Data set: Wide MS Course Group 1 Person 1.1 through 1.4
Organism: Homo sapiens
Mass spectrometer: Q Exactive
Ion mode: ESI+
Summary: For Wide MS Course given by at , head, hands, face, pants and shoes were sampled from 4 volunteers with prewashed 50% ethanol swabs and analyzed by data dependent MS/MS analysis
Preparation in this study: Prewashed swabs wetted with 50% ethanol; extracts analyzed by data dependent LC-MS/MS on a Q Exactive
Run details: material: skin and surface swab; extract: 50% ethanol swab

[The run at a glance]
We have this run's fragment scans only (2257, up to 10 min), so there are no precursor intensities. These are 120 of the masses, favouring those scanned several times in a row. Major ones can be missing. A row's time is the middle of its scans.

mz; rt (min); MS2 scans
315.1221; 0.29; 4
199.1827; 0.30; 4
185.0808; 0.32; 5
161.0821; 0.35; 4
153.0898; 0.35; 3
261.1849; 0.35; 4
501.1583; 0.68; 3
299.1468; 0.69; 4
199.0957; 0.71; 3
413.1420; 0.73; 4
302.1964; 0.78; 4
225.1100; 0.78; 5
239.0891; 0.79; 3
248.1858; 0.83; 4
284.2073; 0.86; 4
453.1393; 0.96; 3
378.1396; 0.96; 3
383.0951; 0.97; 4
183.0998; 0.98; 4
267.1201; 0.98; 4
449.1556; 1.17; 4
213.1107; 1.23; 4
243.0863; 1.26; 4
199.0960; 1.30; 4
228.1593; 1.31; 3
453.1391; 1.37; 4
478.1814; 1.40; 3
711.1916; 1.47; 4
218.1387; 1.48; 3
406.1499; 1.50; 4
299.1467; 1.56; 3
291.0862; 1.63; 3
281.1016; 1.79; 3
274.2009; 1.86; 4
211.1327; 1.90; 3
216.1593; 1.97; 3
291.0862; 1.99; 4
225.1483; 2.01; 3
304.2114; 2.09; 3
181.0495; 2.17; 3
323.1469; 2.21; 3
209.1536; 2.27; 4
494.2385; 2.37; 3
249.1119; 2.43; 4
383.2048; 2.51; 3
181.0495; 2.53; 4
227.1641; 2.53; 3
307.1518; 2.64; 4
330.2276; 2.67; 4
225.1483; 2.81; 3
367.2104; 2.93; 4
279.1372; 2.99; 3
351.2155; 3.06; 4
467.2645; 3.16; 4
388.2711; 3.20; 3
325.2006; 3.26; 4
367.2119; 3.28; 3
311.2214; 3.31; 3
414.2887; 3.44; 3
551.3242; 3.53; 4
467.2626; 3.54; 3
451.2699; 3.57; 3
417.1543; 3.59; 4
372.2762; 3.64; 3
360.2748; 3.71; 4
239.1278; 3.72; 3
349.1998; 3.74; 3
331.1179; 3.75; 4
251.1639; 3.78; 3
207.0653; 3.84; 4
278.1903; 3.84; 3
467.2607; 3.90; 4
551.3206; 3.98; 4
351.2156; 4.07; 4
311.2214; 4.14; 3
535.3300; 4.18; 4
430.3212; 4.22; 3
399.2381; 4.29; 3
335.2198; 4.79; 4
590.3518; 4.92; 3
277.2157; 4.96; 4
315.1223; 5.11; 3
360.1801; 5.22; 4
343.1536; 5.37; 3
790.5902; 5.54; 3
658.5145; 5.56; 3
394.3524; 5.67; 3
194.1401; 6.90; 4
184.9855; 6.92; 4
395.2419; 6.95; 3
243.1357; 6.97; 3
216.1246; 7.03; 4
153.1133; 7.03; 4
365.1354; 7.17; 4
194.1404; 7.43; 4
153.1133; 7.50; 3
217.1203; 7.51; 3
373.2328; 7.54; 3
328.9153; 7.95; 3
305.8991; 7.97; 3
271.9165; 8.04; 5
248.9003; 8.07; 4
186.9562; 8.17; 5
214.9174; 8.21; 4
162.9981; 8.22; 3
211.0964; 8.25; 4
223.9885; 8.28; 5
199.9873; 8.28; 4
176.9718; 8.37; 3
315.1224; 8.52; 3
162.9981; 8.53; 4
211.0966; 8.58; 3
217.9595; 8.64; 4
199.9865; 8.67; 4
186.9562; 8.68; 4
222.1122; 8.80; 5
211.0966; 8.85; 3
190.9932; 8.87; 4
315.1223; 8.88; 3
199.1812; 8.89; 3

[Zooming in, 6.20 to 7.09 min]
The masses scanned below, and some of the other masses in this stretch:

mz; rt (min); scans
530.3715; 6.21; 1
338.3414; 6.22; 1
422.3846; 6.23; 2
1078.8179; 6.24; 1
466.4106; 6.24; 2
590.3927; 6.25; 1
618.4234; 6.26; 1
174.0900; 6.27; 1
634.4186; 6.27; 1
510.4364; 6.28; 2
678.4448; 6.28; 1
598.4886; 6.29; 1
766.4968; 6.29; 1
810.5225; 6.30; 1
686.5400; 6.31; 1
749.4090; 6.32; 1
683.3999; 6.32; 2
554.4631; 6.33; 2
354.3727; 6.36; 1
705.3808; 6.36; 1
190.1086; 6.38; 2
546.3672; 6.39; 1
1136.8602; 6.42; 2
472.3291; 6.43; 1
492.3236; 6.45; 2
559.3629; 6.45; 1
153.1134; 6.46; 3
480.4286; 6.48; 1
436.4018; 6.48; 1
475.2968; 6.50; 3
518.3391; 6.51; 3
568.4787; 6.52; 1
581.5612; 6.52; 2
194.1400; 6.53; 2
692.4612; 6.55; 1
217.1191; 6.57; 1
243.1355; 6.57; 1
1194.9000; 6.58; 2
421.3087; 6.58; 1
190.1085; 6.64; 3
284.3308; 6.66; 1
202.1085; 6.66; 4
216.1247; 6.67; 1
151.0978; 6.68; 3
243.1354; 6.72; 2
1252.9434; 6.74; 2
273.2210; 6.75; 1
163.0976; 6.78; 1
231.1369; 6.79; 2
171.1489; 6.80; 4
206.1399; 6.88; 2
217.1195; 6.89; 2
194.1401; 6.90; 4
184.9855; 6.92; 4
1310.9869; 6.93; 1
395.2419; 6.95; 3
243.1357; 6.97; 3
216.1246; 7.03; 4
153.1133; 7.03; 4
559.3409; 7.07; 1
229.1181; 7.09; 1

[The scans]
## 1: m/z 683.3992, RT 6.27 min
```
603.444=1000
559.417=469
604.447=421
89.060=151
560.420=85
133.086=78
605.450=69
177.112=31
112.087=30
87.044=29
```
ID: Ion C31H64NaO12S+, likely [M+Na]+ of C31H64O12S; structure open.
Peaks: 603.444 C31H64NaO9+; 559.417 C29H60NaO8+; 133.086 C6H13O3+; 89.060 C4H9O2+
Ranked candidates for C31H64O12S [M+Na]+: CCCCCCCCCCCCCCCOCCOCCOCCOCCOCCOCCOCCOCCOS(=O)(=O)O (in silico) 21%; something else 79%

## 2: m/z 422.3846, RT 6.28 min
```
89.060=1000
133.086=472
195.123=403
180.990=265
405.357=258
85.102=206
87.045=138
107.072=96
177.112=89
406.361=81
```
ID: [M+NH4]+ of C23H48O5; a weak lead is 2-[2-[2-(2-pentadecoxyethoxy)ethoxy]ethoxy]ethanol, CCCCCCCCCCCCCCCOCCOCCOCCOCCO or something close to it. Likely class: Organooxygen compounds.
Peaks: 405.357 C23H49O5+; 195.123 C8H19O5+; 87.045 C4H7O2+; 85.102 C6H13+

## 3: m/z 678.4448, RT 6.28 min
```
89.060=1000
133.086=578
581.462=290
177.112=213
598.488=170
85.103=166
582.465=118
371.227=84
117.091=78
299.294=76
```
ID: Comes out with scan 1, and together they fit one molecule, C31H64O12S, as [M+Na]+ there and [M+NH4]+ here. So this ion is probably C31H68NO12S+.
Peaks: 581.462 C31H65O9+; 299.294 C19H39O2+; 177.112 C8H17O4+; 133.086 C6H13O3+; 117.091 C6H13O2+; 89.060 C4H9O2+
Ranked candidates for C31H64O12S [M+NH4]+: CCCCCCCCCCCCCCCOCCOCCOCCOCCOCCOCCOCCOCCOS(=O)(=O)O (in silico) 17%; something else 83%

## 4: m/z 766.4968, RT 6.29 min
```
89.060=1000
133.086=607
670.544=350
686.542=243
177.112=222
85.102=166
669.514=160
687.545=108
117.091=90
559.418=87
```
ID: Mass differences fit SO3 to 686.542. By mass alone: 133.086 C6H13O3+, 117.091 C6H13O2+, 89.060 C4H9O2+, 85.102 C6H13+. Commonly read as 133.086 (polyethylene glycol unit), 89.060 (polyethylene glycol unit), though other structures fit.

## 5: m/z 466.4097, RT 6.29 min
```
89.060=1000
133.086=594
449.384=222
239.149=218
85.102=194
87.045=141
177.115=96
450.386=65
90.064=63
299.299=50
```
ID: [M+NH4]+ of C25H52O6; a weak lead is CCCCCCCCCCCCCCCOCCOCCOCCOCCOCCO or something close to it. Likely class: Organooxygen compounds.
Peaks: 449.384 C25H53O6+; 239.149 C10H23O6+; 87.045 C4H7O2+; 85.102 C6H13+

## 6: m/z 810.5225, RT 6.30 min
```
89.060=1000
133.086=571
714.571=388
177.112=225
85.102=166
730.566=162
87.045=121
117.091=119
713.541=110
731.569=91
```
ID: Mass differences fit SO3 to 730.566. By mass alone: 133.086 C6H13O3+, 117.091 C6H13O2+, 89.060 C4H9O2+, 87.045 C4H7O2+, 85.102 C6H13+. Commonly read as 133.086 (polyethylene glycol unit), 89.060 (polyethylene glycol unit), though other structures fit.

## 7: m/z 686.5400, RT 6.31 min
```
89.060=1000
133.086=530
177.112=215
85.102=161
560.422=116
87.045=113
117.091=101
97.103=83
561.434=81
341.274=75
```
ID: [M+NH4]+ of C35H72O11; a weak lead is CCCCCCCCCCCCCCCOCCOCCOCCOCCOCCOCCOCCOCCOCCOCCO or something close to it. Likely class: Organooxygen compounds.
Peaks: 177.112 C8H17O4+; 133.086 C6H13O3+; 117.091 C6H13O2+; 89.060 C4H9O2+; 87.045 C4H7O2+; 85.102 C6H13+

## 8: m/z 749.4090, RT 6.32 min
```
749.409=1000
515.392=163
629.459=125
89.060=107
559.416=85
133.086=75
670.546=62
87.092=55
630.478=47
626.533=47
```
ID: By mass alone: 133.086 C6H13O3+, 89.060 C4H9O2+, 87.092 C4H11N2+. Commonly read as 133.086 (polyethylene glycol unit), 89.060 (polyethylene glycol unit), though other structures fit.

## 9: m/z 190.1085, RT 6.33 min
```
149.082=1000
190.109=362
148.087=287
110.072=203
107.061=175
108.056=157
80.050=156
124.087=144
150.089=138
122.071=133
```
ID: The ion is C9H12N5+.
Peaks: 190.109 C9H12N5+ (precursor); 149.082 C7H9N4+; 148.087 C8H10N3+; 124.087 C6H10N3+; 122.071 C6H8N3+; 110.072 C5H8N3+; 108.056 C5H6N3+; 107.061 C6H7N2+; 80.050 C5H6N+

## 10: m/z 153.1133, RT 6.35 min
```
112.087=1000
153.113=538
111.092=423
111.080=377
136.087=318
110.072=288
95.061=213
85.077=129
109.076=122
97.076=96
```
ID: The ion is C7H13N4+.
Peaks: 153.113 C7H13N4+ (precursor); 136.087 C7H10N3+; 112.087 C5H10N3+; 111.092 C6H11N2+; 110.072 C5H8N3+; 109.076 C6H9N2+; 97.076 C5H9N2+; 95.061 C5H7N2+; 85.077 C4H9N2+

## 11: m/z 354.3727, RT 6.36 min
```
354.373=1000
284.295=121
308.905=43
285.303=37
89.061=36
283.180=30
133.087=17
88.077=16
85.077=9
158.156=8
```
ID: Ion C23H48NO+, likely [M+H]+ of C23H47NO; structure open. Likely class: Fatty Acyls.
Peaks: 354.373 C23H48NO+ (precursor); 284.295 C18H38NO+
Ranked candidates for C23H47NO [M+H]+: N-(3-methylbutyl)octadecanamide, CCCCCCCCCCCCCCCCCC(=O)NCCC(C)C 7%; amylamine-C18:0, CCCCCCCCCCCCCCCCCC(=O)NCCCCC 5%; CCCCCCCCCCCCCCCCCC(=O)NCC(C)CC (in silico) 4%; something else 84%

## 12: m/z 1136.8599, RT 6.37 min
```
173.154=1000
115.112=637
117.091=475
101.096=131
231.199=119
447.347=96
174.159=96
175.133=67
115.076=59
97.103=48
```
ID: By mass alone: 117.091 C6H13O2+, 115.112 C7H15O+, 115.076 C6H11O2+, 101.096 C6H13O+.

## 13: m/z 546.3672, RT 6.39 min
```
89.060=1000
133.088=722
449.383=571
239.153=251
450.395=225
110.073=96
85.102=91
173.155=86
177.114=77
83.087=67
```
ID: The ion is C25H56NO9S+. Likely class: Organic sulfuric acids and derivatives. A better scan would help confirm this.
Peaks: 449.383 C25H53O6+; 239.153 C13H21NO3+•; 89.060 C4H9O2+

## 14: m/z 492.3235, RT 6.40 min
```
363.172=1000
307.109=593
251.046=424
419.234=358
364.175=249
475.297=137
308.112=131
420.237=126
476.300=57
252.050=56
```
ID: [M+NH4]+ of C28H43O4P; best candidate, uncertain: bis(2,4-ditert-butylphenyl) hydrogen phosphate, CC(C)(C)c1ccc(OP(=O)(O)Oc2ccc(C(C)(C)C)cc2C(C)(C)C)c(C(C)(C)C)c1. Likely class: Organic phosphoric acids and derivatives.
Peaks: 475.297 C28H44O4P+; 419.234 C24H36O4P+; 363.172 C20H28O4P+; 307.109 C16H20O4P+; 251.046 C12H12O4P+
Ranked candidates for C28H43O4P [M+NH4]+: bis(2,4-ditert-butylphenyl) hydrogen phosphate, CC(C)(C)c1ccc(OP(=O)(O)Oc2ccc(C(C)(C)C)cc2C(C)(C)C)c(C(C)(C)C)c1 64%; bis(2,6-ditert-butylphenyl) hydrogen phosphate, CC(C)(C)c1cccc(C(C)(C)C)c1OP(=O)(O)Oc1c(C(C)(C)C)cccc1C(C)(C)C 4%; bis(3,5-ditert-butylphenyl) hydrogen phosphate, CC(C)(C)c1cc(OP(=O)(O)Oc2cc(C(C)(C)C)cc(C(C)(C)C)c2)cc(C(C)(C)C)c1 3%; something else 29%

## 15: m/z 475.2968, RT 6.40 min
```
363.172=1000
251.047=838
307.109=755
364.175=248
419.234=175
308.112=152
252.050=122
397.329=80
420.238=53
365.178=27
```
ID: Appears at about the same time as scan 14, and together they fit one molecule, C28H43O4P, as [M+NH4]+ there and [M+H]+ here. So this ion is probably C28H44O4P+.
Peaks: 419.234 C24H36O4P+; 363.172 C20H28O4P+; 307.109 C16H20O4P+; 251.047 C12H12O4P+

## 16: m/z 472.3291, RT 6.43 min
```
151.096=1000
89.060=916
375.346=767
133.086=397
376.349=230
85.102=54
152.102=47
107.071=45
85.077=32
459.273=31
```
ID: [M+NH4]+ of C22H46O7S; a weak lead is 2-[2-(2-hexadecoxyethoxy)ethoxy]ethyl hydrogen sulfate, CCCCCCCCCCCCCCCCOCCOCCOCCOS(=O)(=O)O or something close to it. Likely class: Organic sulfuric acids and derivatives.
Peaks: 375.346 C22H47O4+; 151.096 C6H15O4+; 133.086 C6H13O3+; 107.071 C4H11O3+; 89.060 C4H9O2+

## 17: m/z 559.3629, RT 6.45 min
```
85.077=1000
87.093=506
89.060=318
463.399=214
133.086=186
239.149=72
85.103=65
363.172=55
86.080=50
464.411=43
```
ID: By mass alone: 133.086 C6H13O3+, 89.060 C4H9O2+, 85.077 C4H9N2+. Commonly read as 133.086 (polyethylene glycol unit), 89.060 (polyethylene glycol unit), though other structures fit.

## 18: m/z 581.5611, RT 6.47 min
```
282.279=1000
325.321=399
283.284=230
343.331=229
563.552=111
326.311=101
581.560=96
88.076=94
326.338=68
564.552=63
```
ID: [M+H]+ of C36H72N2O3; a weak lead is CCCCCCCCCCCCCCCC(=O)NCCN(CCO)C(=O)CCCCCCCCCCCCCCC or something close to it. Likely class: Fatty Acyls.
Peaks: 581.560 C36H73N2O3+ (precursor); 563.552 C36H71N2O2+; 343.331 C20H43N2O2+; 325.321 C20H41N2O+; 282.279 C18H36NO+; 88.076 C4H10NO+

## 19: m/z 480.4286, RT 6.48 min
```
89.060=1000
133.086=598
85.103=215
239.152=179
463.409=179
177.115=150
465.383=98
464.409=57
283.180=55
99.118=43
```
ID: By mass alone: 133.086 C6H13O3+, 89.060 C4H9O2+. Commonly read as 133.086 (polyethylene glycol unit), 89.060 (polyethylene glycol unit), though other structures fit.

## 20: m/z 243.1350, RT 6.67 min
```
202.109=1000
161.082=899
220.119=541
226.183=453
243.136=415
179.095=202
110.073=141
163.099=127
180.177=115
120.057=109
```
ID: The ion is C12H15N6+. Another ion of the same compound would help confirm this.
Peaks: 243.136 C12H15N6+ (precursor); 202.109 C10H12N5+; 161.082 C8H9N4+

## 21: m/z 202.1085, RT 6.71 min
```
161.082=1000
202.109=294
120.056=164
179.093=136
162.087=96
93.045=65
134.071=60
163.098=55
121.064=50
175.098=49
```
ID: The ion is C10H12N5+.
Peaks: 202.109 C10H12N5+ (precursor); 175.098 C9H11N4+; 163.098 C8H11N4+; 161.082 C8H9N4+; 134.071 C7H8N3+; 120.056 C6H6N3+; 93.045 C5H5N2+

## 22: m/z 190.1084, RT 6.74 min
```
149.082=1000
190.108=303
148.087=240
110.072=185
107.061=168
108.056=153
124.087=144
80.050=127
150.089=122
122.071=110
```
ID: The ion is C9H12N5+.
Peaks: 190.108 C9H12N5+ (precursor); 149.082 C7H9N4+; 148.087 C8H10N3+; 124.087 C6H10N3+; 122.071 C6H8N3+; 110.072 C5H8N3+; 108.056 C5H6N3+; 107.061 C6H7N2+; 80.050 C5H6N+

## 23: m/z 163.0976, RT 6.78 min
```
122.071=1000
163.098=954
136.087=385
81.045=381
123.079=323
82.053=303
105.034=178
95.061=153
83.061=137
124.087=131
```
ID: The ion is C8H11N4+.
Peaks: 163.098 C8H11N4+ (precursor); 136.087 C7H10N3+; 124.087 C6H10N3+; 122.071 C6H8N3+; 95.061 C5H7N2+; 83.061 C4H7N2+; 81.045 C4H5N2+

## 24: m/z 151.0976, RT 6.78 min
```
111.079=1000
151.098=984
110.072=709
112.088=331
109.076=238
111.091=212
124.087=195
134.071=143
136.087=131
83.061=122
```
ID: The ion is C7H11N4+.
Peaks: 151.098 C7H11N4+ (precursor); 134.071 C7H8N3+; 124.087 C6H10N3+; 112.088 C5H10N3+; 111.091 C6H11N2+; 110.072 C5H8N3+; 109.076 C6H9N2+; 83.061 C4H7N2+

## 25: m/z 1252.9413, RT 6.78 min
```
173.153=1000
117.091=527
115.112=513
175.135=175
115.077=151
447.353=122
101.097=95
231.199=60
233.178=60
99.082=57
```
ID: By mass alone: 117.091 C6H13O2+, 115.112 C7H15O+.

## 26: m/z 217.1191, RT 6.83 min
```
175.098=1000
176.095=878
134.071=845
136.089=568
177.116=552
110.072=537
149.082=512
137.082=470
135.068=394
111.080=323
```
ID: By mass alone: 134.071 C7H8N3+, 110.072 C5H8N3+. Commonly read as 110.072 (histidine immonium), though other structures fit.

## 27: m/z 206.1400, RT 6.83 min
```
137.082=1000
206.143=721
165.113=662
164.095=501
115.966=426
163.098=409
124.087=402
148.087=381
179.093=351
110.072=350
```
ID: By mass alone: 148.087 C8H10N3+, 137.082 C6H9N4+, 124.087 C6H10N3+.

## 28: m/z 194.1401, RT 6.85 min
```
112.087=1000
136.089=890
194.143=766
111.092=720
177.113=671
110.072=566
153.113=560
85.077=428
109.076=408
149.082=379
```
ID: Mass differences fit NH3 to 177.113, C2H7N to 149.082. By mass alone: 153.113 C7H13N4+, 149.082 C7H9N4+, 111.092 C6H11N2+, 109.076 C6H9N2+, 85.077 C4H9N2+.

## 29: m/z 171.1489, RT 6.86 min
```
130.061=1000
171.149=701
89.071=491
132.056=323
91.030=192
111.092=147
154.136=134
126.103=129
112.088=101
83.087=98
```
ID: Ion formula probably C9H19N2O+. A better scan would help confirm this.

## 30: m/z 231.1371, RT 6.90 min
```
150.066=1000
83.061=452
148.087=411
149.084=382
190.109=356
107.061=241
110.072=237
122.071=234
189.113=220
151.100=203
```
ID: By mass alone: 122.071 C6H8N3+, 83.061 C4H7N2+.

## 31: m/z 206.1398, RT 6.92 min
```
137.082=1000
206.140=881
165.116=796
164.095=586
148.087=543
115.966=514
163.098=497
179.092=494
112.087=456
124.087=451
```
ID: Ion formula probably C10H16N5+.

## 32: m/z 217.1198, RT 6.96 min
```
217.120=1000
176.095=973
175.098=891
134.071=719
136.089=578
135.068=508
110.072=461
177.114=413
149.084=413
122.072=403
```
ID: Ion formula probably C10H13N6+. A better scan would help confirm this.

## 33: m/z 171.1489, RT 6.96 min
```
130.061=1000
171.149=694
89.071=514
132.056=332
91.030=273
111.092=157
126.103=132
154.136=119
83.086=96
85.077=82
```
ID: Ion formula probably C9H19N2O+. A better scan would help confirm this.

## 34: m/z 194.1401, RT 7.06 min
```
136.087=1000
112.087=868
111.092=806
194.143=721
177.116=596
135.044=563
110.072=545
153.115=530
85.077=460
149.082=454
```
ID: Mass differences fit C2H7N to 149.082. Formula candidates: C9H16N5+ 0.70. The first would be C9H15N5 as [M+H]+. If C9H16N5+: peaks explained: 149.082 C7H9N4+, 136.087 C7H10N3+, 112.087 C5H10N3+, 111.092 C6H11N2+, 110.072 C5H8N3+, 85.077 C4H9N2+.

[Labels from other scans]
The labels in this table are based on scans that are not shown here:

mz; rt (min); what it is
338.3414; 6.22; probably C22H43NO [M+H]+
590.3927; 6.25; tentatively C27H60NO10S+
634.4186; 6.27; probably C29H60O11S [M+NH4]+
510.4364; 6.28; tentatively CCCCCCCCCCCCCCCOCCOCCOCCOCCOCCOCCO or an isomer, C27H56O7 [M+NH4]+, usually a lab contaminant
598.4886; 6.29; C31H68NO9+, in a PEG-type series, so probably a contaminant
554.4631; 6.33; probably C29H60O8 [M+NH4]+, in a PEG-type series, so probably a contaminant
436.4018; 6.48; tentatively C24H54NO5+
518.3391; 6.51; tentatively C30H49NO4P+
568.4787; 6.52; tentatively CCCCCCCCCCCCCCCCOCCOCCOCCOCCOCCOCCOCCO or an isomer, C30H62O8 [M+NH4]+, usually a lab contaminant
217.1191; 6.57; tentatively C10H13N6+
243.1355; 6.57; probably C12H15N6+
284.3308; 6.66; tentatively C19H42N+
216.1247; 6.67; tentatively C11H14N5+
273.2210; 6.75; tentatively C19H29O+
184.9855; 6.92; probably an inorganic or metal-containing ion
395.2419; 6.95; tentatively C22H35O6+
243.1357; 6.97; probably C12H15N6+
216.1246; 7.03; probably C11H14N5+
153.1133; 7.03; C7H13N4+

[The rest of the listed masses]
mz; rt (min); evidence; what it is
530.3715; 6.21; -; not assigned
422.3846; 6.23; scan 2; tentatively 2-[2-[2-(2-pentadecoxyethoxy)ethoxy]ethoxy]ethanol or an isomer, C23H48O5 [M+NH4]+, usually a lab contaminant
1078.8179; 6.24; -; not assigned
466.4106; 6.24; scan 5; tentatively CCCCCCCCCCCCCCCOCCOCCOCCOCCOCCO or an isomer, C25H52O6 [M+NH4]+, usually a lab contaminant
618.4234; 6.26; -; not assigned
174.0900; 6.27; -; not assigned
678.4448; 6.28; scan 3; probably C31H64O12S [M+NH4]+
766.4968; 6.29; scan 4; not assigned
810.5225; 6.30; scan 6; not assigned
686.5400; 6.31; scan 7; tentatively CCCCCCCCCCCCCCCOCCOCCOCCOCCOCCOCCOCCOCCOCCOCCO or an isomer, C35H72O11 [M+NH4]+, usually a lab contaminant
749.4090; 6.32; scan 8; not assigned
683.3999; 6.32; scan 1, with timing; probably [M+Na]+ of the molecule that gives 678.4448 (C31H64O12S)
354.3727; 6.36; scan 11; probably C23H47NO [M+H]+
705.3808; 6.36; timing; probably [M+2Na-H]+ of the molecule that gives 678.4448 (C31H64O12S)
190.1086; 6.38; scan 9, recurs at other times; C9H12N5+ (perhaps background, or a peak's tail)
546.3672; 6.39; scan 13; probably C25H56NO9S+
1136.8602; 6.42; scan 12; not assigned
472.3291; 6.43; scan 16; tentatively 2-[2-(2-hexadecoxyethoxy)ethoxy]ethyl hydrogen sulfate or an isomer, C22H46O7S [M+NH4]+, usually a lab contaminant
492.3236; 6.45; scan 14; tentatively bis(2,4-ditert-butylphenyl) hydrogen phosphate, C28H43O4P [M+NH4]+, usually a lab contaminant
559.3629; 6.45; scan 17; not assigned
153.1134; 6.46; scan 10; C7H13N4+
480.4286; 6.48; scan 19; not assigned
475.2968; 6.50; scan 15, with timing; probably [M+H]+ of the molecule that gives 492.3236 (C28H43O4P), usually a lab contaminant
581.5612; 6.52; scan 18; tentatively CCCCCCCCCCCCCCCC(=O)NCCN(CCO)C(=O)CCCCCCCCCCCCCCC or an isomer, C36H72N2O3 [M+H]+, usually a lab contaminant
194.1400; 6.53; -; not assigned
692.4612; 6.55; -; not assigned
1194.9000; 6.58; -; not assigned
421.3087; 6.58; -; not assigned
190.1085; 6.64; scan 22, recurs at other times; C9H12N5+ (perhaps background, or a peak's tail)
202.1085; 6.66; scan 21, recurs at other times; C10H12N5+ (perhaps background, or a peak's tail)
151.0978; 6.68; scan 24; C7H11N4+
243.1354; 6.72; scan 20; probably C12H15N6+
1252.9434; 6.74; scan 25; not assigned
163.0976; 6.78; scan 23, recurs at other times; C8H11N4+ (perhaps background, or a peak's tail)
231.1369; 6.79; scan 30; not assigned
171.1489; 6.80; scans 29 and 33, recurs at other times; tentatively C9H19N2O+ (perhaps background, or a peak's tail)
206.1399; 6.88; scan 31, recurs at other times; tentatively C10H16N5+ (perhaps background, or a peak's tail)
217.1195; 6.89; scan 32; tentatively C10H13N6+
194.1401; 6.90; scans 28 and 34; not assigned
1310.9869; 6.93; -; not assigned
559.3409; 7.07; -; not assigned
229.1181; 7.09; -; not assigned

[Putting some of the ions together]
- At 6.28 min, 3 masses probably come from one molecule, C31H64O12S: 678.4448 [M+NH4]+, 683.3999 [M+Na]+ and 705.3808 [M+2Na-H]+.
- At 6.45 min, 2 masses probably come from one molecule, tentatively bis(2,4-ditert-butylphenyl) hydrogen phosphate (C28H43O4P), usually a lab contaminant: 492.3236 [M+NH4]+ and 475.2968 [M+H]+.